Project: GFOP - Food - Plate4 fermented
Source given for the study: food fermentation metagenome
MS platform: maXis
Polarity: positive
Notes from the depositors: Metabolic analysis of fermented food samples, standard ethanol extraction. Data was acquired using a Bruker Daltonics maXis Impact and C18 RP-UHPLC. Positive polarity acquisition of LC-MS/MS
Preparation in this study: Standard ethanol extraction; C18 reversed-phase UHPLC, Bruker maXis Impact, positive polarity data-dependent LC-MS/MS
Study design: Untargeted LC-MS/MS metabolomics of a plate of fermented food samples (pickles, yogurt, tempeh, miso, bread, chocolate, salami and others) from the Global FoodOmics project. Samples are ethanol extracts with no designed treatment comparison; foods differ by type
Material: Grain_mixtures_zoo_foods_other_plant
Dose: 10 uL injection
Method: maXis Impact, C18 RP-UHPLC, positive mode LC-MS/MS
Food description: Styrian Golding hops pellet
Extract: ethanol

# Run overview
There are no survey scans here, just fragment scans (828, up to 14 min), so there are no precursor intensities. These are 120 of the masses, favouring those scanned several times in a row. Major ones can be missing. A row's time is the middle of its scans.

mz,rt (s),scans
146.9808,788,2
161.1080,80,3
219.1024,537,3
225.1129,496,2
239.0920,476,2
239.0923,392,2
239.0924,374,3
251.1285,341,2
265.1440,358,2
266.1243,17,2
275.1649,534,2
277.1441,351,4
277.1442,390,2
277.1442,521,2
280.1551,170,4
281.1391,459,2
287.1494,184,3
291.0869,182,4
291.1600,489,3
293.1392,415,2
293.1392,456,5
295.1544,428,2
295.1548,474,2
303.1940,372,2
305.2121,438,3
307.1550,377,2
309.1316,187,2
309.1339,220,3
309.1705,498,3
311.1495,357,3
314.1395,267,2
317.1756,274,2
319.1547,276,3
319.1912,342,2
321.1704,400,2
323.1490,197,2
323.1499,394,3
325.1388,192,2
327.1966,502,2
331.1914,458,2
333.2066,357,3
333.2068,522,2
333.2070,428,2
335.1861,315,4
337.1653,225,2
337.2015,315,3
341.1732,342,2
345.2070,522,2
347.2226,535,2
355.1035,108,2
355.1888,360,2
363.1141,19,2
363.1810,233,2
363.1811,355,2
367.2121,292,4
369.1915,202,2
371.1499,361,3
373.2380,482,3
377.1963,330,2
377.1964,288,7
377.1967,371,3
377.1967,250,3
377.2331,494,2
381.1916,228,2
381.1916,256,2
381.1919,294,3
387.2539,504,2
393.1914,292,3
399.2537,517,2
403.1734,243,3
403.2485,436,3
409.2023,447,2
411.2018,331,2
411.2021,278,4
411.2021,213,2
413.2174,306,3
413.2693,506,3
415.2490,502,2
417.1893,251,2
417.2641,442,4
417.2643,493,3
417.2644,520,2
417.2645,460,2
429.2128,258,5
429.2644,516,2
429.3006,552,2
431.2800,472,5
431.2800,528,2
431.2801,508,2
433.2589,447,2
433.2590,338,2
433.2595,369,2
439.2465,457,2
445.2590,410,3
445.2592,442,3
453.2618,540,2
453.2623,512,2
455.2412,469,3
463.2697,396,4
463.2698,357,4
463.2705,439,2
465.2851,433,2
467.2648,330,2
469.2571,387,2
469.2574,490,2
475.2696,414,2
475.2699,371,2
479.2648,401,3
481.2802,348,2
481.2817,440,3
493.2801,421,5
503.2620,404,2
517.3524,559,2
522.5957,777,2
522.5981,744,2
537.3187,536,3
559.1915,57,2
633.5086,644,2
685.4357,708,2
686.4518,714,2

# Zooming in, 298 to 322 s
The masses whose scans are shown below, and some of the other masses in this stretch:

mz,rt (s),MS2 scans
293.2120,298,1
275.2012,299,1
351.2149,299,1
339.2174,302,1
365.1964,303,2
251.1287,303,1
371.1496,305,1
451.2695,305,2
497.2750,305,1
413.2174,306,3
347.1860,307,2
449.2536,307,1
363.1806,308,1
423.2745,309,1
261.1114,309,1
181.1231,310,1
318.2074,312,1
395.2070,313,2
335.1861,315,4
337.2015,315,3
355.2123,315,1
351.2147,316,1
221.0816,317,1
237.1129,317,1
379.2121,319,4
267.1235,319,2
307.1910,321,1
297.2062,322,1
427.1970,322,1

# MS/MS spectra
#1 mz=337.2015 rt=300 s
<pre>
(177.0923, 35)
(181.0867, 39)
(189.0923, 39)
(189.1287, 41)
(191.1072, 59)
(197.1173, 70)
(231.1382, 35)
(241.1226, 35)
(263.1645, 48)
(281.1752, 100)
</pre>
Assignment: Peaks explained: 281.1752 C16H25O4+, 263.1645 C16H23O3+, 197.1173 C11H17O3+, 191.1072 C12H15O2+. Best ion formula, uncertain: C19H29O5+.

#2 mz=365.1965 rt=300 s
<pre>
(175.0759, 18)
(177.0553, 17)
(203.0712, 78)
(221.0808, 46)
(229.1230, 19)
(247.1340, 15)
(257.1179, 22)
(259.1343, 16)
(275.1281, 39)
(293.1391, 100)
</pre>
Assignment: Assigned ions: 293.1391 C16H21O5+, 275.1281 C16H19O4+, 221.0808 C12H13O4+, 203.0712 C12H11O3+. Likely formula C20H28O6 ([M+H]+, ion C20H29O6+).

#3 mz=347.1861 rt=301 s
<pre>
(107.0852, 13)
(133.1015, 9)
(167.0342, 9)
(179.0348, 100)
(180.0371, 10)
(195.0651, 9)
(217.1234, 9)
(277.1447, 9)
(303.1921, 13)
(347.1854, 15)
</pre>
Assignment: Peaks explained: 217.1234 C14H17O2+, 179.0348 C9H7O4+, 133.1015 C10H13+, 107.0852 C8H11+. The ion is C20H27O5+.

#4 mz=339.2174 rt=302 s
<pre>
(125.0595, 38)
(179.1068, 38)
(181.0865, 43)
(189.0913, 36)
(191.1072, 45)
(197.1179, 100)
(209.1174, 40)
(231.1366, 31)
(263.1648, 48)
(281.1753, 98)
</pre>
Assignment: Assigned product ions: 281.1753 C16H25O4+, 263.1648 C16H23O3+, 197.1179 C11H17O3+. The ion is C19H31O5+.

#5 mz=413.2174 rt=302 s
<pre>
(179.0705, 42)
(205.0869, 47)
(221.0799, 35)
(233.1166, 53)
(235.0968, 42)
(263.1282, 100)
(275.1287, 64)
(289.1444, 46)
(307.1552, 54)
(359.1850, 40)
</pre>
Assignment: Losses from the precursor: 3 H2O to 359.1850. Assigned ions: 307.1552 C17H23O5+, 263.1282 C15H19O4+, 235.0968 C13H15O4+, 205.0869 C12H13O3+, 179.0705 C10H11O3+. Best ion formula, uncertain: C21H33O8+.

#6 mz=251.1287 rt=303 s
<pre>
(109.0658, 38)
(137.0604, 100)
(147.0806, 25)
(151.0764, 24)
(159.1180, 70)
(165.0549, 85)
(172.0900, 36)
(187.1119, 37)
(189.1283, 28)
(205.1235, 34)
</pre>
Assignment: The ion is C14H19O4+.

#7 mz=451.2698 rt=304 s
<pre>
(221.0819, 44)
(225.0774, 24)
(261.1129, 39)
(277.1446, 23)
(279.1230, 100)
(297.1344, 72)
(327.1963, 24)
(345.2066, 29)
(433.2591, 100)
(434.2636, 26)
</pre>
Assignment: Losses from the precursor: H2O to 433.2591. Fragment formulas: 433.2591 C25H37O6+, 279.1230 C15H19O5+. Likely formula C25H38O7 ([M+H]+, ion C25H39O7+).

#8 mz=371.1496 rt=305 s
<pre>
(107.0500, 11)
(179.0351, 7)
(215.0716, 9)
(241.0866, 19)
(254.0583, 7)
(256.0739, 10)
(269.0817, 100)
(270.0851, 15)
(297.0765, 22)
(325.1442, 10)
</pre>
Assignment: Fragments: 325.1442 C20H21O4+, 297.0765 C17H13O5+, 269.0817 C16H13O4+, 241.0866 C15H13O3+, 215.0716 C13H11O3+, 107.0500 C7H7O+. Best ion formula, uncertain: C21H23O6+.

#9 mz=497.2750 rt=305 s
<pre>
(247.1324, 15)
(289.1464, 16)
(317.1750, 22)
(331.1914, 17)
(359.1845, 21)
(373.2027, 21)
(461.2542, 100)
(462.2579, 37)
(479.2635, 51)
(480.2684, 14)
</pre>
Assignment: Losses from the precursor: 2 H2O to 461.2542. Assigned product ions: 461.2542 C26H37O7+, 331.1914 C20H27O4+, 317.1750 C19H25O4+. The ion is C26H41O9+.

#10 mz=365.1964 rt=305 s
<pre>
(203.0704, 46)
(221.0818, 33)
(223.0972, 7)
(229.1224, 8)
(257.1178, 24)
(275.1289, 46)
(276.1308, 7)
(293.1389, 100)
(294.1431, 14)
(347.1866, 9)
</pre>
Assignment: Peaks explained: 293.1389 C16H21O5+, 275.1289 C16H19O4+, 221.0818 C12H13O4+, 203.0704 C12H11O3+. Likely formula C20H28O6 ([M+H]+, ion C20H29O6+).

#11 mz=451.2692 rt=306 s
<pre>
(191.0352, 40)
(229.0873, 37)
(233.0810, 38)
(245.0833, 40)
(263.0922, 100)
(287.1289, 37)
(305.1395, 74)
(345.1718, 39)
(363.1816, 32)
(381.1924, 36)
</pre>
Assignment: Assigned product ions: 305.1395 C17H21O5+, 263.0922 C14H15O5+, 245.0833 C14H13O4+, 233.0810 C13H13O4+, 229.0873 C14H13O3+, 191.0352 C10H7O4+. Best ion formula, uncertain: C25H39O7+.

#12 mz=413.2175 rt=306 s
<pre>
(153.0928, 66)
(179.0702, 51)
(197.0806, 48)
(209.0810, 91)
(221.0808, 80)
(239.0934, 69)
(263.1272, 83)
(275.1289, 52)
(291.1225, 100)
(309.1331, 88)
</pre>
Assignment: Best ion formula, uncertain: C21H33O8+. This ion alone may not settle the call.

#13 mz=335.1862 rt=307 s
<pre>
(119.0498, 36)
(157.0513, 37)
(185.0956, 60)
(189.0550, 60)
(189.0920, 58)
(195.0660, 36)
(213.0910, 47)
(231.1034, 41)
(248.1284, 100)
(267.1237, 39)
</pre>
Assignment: Losses from the precursor: C5H8 to 267.1237. Fragment formulas: 189.0920 C12H13O2+, 189.0550 C11H9O3+. Likely formula C19H26O5 ([M+H]+, ion C19H27O5+).

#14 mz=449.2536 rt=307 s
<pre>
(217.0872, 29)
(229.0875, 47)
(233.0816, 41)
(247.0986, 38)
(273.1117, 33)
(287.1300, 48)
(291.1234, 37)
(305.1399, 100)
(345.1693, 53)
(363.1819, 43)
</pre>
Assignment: Best ion formula, uncertain: C25H37O7+.

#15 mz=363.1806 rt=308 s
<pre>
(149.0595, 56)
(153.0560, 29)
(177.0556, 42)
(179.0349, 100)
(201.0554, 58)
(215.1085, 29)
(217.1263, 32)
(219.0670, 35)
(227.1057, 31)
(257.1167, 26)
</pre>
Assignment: Assigned product ions: 201.0554 C12H9O3+, 179.0349 C9H7O4+. Likely formula C20H26O6 ([M+H]+, ion C20H27O6+).

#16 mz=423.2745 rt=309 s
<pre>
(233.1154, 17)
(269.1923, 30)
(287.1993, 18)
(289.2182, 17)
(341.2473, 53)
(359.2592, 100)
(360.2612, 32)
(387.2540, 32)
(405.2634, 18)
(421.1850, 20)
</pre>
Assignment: Losses from the precursor: H2O to 405.2634, 2 H2O to 387.2540, CH2O2 + H2O to 359.2592. Assigned ions: 405.2634 C24H37O5+, 387.2540 C24H35O4+, 359.2592 C23H35O3+. Likely formula C24H38O6 ([M+H]+, ion C24H39O6+).

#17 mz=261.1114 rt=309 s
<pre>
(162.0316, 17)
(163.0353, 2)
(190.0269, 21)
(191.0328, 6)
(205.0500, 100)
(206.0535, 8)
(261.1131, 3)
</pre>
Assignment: The ion is C15H17O4+. Class: Coumarins and derivatives. Possibly formed in the source.

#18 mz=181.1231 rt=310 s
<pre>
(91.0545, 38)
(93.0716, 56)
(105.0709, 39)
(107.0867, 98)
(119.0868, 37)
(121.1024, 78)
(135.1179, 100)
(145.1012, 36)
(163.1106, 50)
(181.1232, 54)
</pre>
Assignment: Losses from the precursor: 2 H2O to 145.1012, CH2O2 to 135.1179, C2H4O2 to 121.1024. Assigned product ions: 135.1179 C10H15+, 107.0867 C8H11+. [M+H]+ of C11H16O2, probably Dihydroactinidiolide, CC1(C)CCCC2(C)OC(=O)C=C12.
Ranked candidates for C11H16O2 [M+H]+: Dihydroactinidiolide, CC1(C)CCCC2(C)OC(=O)C=C12 80%; other 20%

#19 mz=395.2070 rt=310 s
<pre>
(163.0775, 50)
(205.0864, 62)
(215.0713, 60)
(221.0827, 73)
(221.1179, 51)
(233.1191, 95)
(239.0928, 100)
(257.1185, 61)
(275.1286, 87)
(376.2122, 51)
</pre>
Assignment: Fragment formulas: 275.1286 C16H19O4+, 239.0928 C12H15O5+, 233.1191 C14H17O3+, 221.0827 C12H13O4+, 215.0713 C13H11O3+, 205.0864 C12H13O3+. Likely formula C21H30O7 ([M+H]+, ion C21H31O7+).

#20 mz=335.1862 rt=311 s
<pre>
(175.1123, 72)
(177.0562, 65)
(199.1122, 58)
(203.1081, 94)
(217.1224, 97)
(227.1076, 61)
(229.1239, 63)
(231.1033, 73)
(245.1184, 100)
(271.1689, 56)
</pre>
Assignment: Assigned ions: 245.1184 C15H17O3+, 231.1033 C14H15O3+, 217.1224 C14H17O2+, 203.1081 C13H15O2+. The ion is C19H27O5+.

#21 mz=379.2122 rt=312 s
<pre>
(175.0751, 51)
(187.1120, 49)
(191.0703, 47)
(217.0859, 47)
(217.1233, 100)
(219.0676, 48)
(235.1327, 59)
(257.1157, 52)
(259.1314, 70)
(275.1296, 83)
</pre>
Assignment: Peaks explained: 275.1296 C16H19O4+, 217.1233 C14H17O2+, 217.0859 C13H13O3+, 191.0703 C11H11O3+, 187.1120 C13H15O+. Likely formula C21H30O6 ([M+H]+, ion C21H31O6+).

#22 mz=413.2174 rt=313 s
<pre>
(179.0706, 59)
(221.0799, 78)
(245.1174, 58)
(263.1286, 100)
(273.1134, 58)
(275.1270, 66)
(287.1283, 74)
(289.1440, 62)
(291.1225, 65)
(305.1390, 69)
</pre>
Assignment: Best ion formula, uncertain: C21H33O8+. This ion alone may not settle the call.

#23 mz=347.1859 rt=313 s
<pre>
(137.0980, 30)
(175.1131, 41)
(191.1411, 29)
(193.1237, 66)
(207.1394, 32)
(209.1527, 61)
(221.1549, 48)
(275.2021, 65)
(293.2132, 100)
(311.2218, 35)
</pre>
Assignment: The ion is C20H27O5+.

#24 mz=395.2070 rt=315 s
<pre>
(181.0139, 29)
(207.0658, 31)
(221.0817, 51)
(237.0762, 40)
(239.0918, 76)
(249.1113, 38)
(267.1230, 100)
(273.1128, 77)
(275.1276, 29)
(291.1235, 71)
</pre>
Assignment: Fragments: 267.1230 C14H19O5+, 239.0918 C12H15O5+. Best ion formula, uncertain: C21H31O7+.

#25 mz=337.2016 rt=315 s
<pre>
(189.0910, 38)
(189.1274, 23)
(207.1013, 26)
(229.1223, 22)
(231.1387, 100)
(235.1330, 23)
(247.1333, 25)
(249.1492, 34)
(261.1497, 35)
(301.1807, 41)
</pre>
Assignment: Peaks explained: 301.1807 C19H25O3+, 261.1497 C16H21O3+, 249.1492 C15H21O3+, 247.1333 C15H19O3+, 231.1387 C15H19O2+, 189.0910 C12H13O2+. The ion is C19H29O5+.

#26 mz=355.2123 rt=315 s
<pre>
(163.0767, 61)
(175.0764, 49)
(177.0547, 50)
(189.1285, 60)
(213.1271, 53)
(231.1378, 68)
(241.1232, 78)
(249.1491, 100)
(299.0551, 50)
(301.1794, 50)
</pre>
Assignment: Assigned ions: 249.1491 C15H21O3+, 241.1232 C16H17O2+, 189.1285 C13H17O+, 163.0767 C10H11O2+. The ion is C19H31O6+.

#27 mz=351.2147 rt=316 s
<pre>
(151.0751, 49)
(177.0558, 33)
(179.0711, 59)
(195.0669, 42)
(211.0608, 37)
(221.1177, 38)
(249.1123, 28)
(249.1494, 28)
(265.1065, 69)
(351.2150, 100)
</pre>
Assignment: No confident formula. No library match.

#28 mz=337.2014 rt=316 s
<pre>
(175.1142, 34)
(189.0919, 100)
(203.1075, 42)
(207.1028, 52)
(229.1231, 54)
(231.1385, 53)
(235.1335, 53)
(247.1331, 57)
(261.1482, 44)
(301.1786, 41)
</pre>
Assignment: Assigned product ions: 247.1331 C15H19O3+, 231.1385 C15H19O2+, 189.0919 C12H13O2+. The ion is C19H29O5+.

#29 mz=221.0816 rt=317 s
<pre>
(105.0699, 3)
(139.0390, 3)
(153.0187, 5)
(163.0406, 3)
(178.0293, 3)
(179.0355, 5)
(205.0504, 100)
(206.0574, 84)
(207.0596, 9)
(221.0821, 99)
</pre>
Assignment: Assigned ions: 205.0504 C11H9O4+, 153.0187 C7H5O4+. The ion is C12H13O4+. Class: Benzopyrans.

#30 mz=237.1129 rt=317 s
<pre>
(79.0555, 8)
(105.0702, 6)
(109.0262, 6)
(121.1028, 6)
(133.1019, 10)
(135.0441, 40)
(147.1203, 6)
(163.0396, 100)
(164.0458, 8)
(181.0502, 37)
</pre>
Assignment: Losses from the precursor: C4H8 to 181.0502. Assigned product ions: 181.0502 C9H9O4+, 163.0396 C9H7O3+, 135.0441 C8H7O2+, 133.1019 C10H13+, 105.0702 C8H9+, 79.0555 C6H7+. Likely formula C13H16O4 ([M+H]+, ion C13H17O4+).

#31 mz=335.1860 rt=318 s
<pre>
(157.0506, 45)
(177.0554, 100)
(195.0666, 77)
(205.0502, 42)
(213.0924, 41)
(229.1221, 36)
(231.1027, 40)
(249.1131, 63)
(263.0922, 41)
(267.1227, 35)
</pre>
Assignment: Losses from the precursor: C5H8 to 267.1227. Fragments: 195.0666 C10H11O4+, 177.0554 C10H9O3+. Likely formula C19H26O5 ([M+H]+, ion C19H27O5+).

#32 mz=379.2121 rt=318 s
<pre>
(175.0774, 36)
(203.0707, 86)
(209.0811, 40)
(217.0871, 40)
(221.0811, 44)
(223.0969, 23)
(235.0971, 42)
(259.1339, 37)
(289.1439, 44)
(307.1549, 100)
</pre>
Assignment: Fragments: 307.1549 C17H23O5+, 289.1439 C17H21O4+, 203.0707 C12H11O3+. Likely formula C21H30O6 ([M+H]+, ion C21H31O6+).

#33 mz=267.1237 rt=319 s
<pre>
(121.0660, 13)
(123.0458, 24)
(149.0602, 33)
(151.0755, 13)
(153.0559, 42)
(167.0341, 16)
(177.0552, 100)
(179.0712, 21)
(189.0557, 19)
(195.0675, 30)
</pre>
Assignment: Losses from the precursor: C6H10O4 to 121.0660. Fragments: 177.0552 C10H9O3+, 153.0559 C8H9O3+. Likely formula C14H18O5 ([M+H]+, ion C14H19O5+).

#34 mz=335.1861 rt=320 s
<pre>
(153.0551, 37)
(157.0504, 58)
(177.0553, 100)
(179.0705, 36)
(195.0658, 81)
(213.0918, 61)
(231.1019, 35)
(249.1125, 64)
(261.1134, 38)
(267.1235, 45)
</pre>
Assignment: Losses from the precursor: C5H8 to 267.1235. Assigned product ions: 249.1125 C14H17O4+, 195.0658 C10H11O4+, 177.0553 C10H9O3+, 157.0504 C7H9O4+. Likely formula C19H26O5 ([M+H]+, ion C19H27O5+).

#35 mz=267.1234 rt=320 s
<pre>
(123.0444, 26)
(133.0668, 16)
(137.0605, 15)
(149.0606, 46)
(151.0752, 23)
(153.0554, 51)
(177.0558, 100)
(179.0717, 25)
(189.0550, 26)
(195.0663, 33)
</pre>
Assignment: Assigned product ions: 195.0663 C10H11O4+, 177.0558 C10H9O3+, 153.0554 C8H9O3+, 149.0606 C9H9O2+. The ion is C14H19O5+.

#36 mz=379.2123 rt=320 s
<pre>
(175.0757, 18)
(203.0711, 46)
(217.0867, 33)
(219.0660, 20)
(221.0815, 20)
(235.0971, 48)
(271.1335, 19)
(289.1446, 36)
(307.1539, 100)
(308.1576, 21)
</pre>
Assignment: Assigned ions: 307.1539 C17H23O5+, 235.0971 C13H15O4+. Likely formula C21H30O6 ([M+H]+, ion C21H31O6+).

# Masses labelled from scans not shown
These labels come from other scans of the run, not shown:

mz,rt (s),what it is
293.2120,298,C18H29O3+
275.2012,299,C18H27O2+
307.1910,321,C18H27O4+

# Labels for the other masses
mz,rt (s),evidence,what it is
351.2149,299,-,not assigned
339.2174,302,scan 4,C19H31O5+
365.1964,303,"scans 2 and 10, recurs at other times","probably C20H28O6 [M+H]+ (perhaps background, or a peak's tail)"
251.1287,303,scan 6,C14H19O4+
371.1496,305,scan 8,tentatively C21H23O6+
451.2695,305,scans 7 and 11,probably C25H38O7 [M+H]+
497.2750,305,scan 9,probably C26H41O9+
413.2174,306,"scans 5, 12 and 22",tentatively C21H33O8+
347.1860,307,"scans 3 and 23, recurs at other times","C20H27O5+ (perhaps background, or a peak's tail)"
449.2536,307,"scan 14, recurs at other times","tentatively C25H37O7+ (perhaps background, or a peak's tail)"
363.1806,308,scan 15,probably C20H26O6 [M+H]+
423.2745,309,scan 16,probably C24H38O6 [M+H]+
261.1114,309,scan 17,C15H17O4+
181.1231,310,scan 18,"likely Dihydroactinidiolide, C11H16O2 [M+H]+"
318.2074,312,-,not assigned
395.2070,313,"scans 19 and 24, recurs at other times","probably C21H30O7 [M+H]+ (perhaps background, or a peak's tail)"
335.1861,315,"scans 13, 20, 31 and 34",probably C19H26O5 [M+H]+
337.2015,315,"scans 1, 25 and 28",tentatively C19H29O5+
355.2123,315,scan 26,C19H31O6+
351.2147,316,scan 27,not assigned
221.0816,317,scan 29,C12H13O4+
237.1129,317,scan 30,probably C13H16O4 [M+H]+
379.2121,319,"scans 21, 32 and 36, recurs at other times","probably C21H30O6 [M+H]+ (perhaps background, or a peak's tail)"
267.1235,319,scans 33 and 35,probably C14H18O5 [M+H]+
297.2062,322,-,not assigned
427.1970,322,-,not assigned